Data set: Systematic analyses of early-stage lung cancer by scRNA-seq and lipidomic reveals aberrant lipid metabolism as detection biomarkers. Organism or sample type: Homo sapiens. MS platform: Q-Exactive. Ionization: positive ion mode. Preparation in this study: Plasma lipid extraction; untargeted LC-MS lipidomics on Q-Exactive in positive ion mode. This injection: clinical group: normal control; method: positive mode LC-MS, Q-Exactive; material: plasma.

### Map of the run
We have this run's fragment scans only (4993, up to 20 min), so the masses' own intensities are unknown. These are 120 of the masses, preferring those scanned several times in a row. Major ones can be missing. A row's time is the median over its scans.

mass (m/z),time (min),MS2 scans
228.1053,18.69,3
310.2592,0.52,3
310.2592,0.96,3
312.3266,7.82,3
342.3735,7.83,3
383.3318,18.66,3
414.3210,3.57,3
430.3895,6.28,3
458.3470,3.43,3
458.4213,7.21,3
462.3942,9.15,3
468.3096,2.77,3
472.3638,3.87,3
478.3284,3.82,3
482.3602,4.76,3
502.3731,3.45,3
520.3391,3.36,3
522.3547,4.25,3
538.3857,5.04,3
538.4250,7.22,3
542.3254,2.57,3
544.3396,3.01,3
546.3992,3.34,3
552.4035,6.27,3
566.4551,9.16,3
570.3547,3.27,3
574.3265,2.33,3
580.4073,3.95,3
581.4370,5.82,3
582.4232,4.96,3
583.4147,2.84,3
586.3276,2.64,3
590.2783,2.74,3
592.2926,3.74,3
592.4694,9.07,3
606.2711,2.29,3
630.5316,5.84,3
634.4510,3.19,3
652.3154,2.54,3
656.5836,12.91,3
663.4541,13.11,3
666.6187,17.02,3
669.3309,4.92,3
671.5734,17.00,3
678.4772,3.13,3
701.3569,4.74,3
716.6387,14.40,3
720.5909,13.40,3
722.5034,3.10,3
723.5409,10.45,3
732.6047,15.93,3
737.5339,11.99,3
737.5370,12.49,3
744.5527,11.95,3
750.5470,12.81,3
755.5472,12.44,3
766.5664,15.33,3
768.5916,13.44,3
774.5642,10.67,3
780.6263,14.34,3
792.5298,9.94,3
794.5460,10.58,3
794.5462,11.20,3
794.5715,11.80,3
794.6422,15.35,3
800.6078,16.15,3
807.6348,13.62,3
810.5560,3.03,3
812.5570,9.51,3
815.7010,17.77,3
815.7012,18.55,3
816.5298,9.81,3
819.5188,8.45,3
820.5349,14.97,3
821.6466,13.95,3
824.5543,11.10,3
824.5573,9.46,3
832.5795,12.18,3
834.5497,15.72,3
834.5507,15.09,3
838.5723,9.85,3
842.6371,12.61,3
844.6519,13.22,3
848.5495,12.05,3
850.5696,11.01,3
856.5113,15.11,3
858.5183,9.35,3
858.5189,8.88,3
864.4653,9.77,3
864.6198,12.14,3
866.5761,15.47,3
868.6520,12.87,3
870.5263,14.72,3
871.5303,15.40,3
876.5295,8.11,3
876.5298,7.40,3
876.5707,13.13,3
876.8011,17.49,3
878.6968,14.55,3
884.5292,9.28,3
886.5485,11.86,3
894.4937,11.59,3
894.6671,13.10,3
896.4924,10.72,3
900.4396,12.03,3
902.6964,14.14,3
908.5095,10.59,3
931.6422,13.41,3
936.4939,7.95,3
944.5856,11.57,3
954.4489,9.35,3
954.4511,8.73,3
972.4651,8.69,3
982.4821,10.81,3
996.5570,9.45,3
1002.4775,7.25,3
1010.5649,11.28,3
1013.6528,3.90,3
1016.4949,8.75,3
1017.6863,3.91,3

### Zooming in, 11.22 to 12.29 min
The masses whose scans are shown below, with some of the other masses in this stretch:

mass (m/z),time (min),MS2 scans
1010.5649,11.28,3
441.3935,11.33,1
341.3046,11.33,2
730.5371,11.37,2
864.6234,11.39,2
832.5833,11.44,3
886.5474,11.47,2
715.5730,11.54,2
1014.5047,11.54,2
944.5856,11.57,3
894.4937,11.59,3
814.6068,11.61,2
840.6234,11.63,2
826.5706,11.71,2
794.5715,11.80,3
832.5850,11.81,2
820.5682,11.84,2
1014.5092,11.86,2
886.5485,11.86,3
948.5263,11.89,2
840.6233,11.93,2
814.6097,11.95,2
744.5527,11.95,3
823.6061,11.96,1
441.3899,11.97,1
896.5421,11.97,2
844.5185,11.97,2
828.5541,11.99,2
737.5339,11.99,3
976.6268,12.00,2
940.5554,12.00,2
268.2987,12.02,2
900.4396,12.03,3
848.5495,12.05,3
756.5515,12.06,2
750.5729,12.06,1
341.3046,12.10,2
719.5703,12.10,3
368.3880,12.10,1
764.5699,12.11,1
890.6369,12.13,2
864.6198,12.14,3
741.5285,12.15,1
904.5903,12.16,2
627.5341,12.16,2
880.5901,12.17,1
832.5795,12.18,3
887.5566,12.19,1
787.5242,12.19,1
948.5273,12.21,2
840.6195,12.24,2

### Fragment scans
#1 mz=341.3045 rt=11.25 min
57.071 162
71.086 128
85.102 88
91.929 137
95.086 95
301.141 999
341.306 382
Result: The ion is C21H41O3+. Much of the strong signal is not assigned to this ion.

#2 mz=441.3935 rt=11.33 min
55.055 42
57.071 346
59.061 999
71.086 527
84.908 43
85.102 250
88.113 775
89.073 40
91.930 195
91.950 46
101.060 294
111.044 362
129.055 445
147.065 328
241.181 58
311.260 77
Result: Ion C27H53O4+, likely [M+H]+ of C27H52O4; structure open. Confidence 0.90. Likely class: Fatty Acyls.
Peak assignments:
55.055 C4H7+
57.071 C4H9+
71.086 C5H11+
85.102 C6H13+
101.060 C5H9O2+
111.044 C6H7O2+
129.055 C6H9O3+
147.065 C6H11O4+
241.181 C14H25O3+
311.260 C19H35O3+
Structure candidates for C27H52O4 [M+H]+, most likely first:
CCCCCCCCCCCCCOC(=O)CCCCC(=O)OCCCCCCCC (in silico) (0.14)
none of these (0.86)

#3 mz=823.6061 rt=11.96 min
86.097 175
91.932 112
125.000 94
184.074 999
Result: Best ion formula, uncertain: C47H85NO8P+.

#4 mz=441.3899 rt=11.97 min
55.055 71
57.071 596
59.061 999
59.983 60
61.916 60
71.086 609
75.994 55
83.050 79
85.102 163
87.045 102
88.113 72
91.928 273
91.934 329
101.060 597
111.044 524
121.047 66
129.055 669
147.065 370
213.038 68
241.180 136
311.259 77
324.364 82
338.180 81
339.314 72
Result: Ion C27H53O4+, likely [M+H]+ of C27H52O4; structure open. Confidence 0.88. Likely class: Fatty Acyls.
Peak assignments:
55.055 C4H7+
57.071 C4H9+
71.086 C5H11+
83.050 C5H7O+
85.102 C6H13+
87.045 C4H7O2+
101.060 C5H9O2+
111.044 C6H7O2+
129.055 C6H9O3+
147.065 C6H11O4+
241.180 C14H25O3+
311.259 C19H35O3+
Structure candidates for C27H52O4 [M+H]+, most likely first:
CCCCCCCCCCCCCOC(=O)CCCCC(=O)OCCCCCCCC (in silico) (0.14)
none of these (0.86)

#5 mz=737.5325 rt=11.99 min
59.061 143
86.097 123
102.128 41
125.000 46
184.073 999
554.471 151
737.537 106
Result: By mass alone: 86.097 C5H12N+, 59.061 C2H7N2+.

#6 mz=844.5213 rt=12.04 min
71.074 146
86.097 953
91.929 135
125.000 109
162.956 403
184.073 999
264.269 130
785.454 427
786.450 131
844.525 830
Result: Losses from the precursor: C3H9N to 785.454. By mass alone: 86.097 C5H12N+.

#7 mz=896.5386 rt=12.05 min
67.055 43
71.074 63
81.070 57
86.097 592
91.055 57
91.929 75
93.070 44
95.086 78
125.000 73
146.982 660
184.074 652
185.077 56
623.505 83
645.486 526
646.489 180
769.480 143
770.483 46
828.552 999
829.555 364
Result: By mass alone: 95.086 C7H11+, 91.055 C7H7+, 86.097 C5H12N+, 81.070 C6H9+.

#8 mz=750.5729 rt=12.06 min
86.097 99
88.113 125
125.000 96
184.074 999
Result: By mass alone: 88.113 C5H14N+, 86.097 C5H12N+.

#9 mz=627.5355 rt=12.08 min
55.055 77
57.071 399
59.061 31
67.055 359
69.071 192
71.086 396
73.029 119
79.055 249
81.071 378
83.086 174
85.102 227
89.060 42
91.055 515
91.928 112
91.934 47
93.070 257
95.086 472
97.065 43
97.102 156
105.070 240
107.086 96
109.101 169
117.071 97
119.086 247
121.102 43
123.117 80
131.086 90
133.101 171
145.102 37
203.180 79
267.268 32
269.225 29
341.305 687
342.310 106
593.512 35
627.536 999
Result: Best ion formula, uncertain: C41H71O4+. Confidence 0.51.
Peak assignments:
55.055 C4H7+
57.071 C4H9+
67.055 C5H7+
69.071 C5H9+
71.086 C5H11+
73.029 C3H5O2+
79.055 C6H7+
81.071 C6H9+
83.086 C6H11+
85.102 C6H13+
91.055 C7H7+
93.070 C7H9+
95.086 C7H11+
97.065 C6H9O+
97.102 C7H13+
105.070 C8H9+
107.086 C8H11+
109.101 C8H13+
117.071 C9H9+
119.086 C9H11+
121.102 C9H13+
123.117 C9H15+
131.086 C10H11+
133.101 C10H13+
145.102 C11H13+
203.180 C15H23+
267.268 C18H35O+
341.305 C21H41O3+
627.536 C41H71O4+ (precursor)

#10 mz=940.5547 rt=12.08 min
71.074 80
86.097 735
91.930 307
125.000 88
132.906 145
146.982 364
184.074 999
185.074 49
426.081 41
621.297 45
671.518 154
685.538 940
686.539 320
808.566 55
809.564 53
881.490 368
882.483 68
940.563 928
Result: Losses from the precursor: C3H9N to 881.490. By mass alone: 86.097 C5H12N+.

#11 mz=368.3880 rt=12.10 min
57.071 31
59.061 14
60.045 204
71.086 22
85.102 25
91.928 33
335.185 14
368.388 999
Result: [M+H]+ of C24H49NO; a weak lead is N-docosylacetamide, CCCCCCCCCCCCCCCCCCCCCCNC(C)=O or something close to it. Confidence 0.55.
Peak assignments:
57.071 C4H9+
60.045 C2H6NO+
71.086 C5H11+
85.102 C6H13+
368.388 C24H50NO+ (precursor)

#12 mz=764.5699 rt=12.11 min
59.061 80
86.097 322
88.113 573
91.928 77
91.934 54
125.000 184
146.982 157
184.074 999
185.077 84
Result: By mass alone: 88.113 C5H14N+, 86.097 C5H12N+, 59.061 C2H7N2+.

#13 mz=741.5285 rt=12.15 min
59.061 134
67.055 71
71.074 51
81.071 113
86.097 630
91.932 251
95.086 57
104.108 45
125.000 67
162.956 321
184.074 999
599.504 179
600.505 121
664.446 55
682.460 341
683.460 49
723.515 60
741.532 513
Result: Losses from the precursor: C3H9N to 682.460. By mass alone: 95.086 C7H11+, 86.097 C5H12N+, 81.071 C6H9+, 67.055 C5H7+, 59.061 C2H7N2+.

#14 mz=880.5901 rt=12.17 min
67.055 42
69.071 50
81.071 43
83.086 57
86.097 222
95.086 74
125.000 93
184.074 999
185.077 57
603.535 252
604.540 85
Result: The ion is C45H87NO13P+. This scan alone may not settle the call. Confidence 0.90.
Peak assignments:
67.055 C5H7+
69.071 C5H9+
81.071 C6H9+
83.086 C6H11+
95.086 C7H11+
125.000 C2H6O4P+
603.535 C39H71O4+

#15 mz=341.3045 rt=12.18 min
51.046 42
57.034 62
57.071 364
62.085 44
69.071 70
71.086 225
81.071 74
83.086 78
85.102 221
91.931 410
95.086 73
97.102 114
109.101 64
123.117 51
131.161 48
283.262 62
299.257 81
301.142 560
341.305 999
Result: The ion is C21H41O3+. Confidence 0.94. Likely class: Glycerolipids.
Peak assignments:
57.034 C3H5O+
57.071 C4H9+
69.071 C5H9+
71.086 C5H11+
81.071 C6H9+
83.086 C6H11+
85.102 C6H13+
95.086 C7H11+
97.102 C7H13+
109.101 C8H13+
123.117 C9H15+
283.262 C18H35O2+ loss of C3H6O
299.257 C18H35O3+ loss of C3H6
341.305 C21H41O3+ (precursor)

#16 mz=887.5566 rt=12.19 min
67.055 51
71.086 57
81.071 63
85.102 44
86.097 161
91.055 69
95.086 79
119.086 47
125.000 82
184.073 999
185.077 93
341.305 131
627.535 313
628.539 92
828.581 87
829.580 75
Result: By mass alone: 95.086 C7H11+, 91.055 C7H7+, 86.097 C5H12N+, 81.071 C6H9+, 71.086 C5H11+, 67.055 C5H7+.

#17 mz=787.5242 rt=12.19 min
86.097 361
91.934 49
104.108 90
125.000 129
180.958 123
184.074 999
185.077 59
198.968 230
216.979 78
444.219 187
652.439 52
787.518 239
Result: By mass alone: 104.108 C5H14NO+, 86.097 C5H12N+.

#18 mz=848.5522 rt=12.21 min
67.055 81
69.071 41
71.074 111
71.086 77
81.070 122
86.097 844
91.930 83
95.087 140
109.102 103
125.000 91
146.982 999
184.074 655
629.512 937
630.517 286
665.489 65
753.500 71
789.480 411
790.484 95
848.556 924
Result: Losses from the precursor: C3H9N to 789.480. By mass alone: 109.102 C8H13+, 95.087 C7H11+, 86.097 C5H12N+, 81.070 C6H9+, 71.086 C5H11+, 67.055 C5H7+.

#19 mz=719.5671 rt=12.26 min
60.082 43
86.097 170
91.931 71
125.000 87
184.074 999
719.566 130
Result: Ion C39H80N2O7P+, likely [M+H]+ of C39H79N2O7P; structure open. Confidence 0.86.
Peak assignments:
60.082 C3H10N+
86.097 C5H12N+
125.000 C2H6O4P+
719.566 C39H80N2O7P+ (precursor)

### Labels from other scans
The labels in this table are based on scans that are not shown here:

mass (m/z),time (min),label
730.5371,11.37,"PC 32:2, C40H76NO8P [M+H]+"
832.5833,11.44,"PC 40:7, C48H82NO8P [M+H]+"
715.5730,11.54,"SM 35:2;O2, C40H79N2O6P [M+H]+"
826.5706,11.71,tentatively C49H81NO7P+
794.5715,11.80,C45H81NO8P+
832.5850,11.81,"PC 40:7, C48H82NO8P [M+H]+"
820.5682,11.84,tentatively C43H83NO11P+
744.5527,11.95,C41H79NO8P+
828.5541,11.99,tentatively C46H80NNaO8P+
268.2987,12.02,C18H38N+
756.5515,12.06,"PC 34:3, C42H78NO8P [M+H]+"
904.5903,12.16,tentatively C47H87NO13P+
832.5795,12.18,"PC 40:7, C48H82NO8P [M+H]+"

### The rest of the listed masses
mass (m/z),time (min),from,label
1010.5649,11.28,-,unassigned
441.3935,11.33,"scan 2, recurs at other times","probably C27H52O4 [M+H]+ (perhaps background, or a peak's tail)"
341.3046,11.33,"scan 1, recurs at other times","probably C21H41O3+ (the spectrum may be mixed) (perhaps background, or a peak's tail)"
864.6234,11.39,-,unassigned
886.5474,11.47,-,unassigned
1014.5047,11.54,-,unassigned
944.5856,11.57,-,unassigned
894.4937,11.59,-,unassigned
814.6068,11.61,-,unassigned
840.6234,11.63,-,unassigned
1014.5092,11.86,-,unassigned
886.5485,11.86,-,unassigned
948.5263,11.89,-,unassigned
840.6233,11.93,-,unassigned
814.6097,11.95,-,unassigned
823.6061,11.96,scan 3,perhaps an isotope peak of C47H85NO8P+
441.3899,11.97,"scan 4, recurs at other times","probably C27H52O4 [M+H]+ (perhaps background, or a peak's tail)"
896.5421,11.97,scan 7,unassigned
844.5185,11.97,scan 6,unassigned
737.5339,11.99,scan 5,unassigned
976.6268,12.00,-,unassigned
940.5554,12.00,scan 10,unassigned
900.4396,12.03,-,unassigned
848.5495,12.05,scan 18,unassigned
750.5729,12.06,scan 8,unassigned
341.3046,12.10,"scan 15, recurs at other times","C21H41O3+ (perhaps background, or a peak's tail)"
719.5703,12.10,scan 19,probably C39H79N2O7P [M+H]+
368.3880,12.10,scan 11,"tentatively N-docosylacetamide or an isomer, C24H49NO [M+H]+"
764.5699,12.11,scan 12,unassigned
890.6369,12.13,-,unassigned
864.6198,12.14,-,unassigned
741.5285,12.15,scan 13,unassigned
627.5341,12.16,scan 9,tentatively C41H71O4+
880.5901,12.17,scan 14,probably C45H87NO13P+
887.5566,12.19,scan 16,unassigned
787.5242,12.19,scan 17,unassigned
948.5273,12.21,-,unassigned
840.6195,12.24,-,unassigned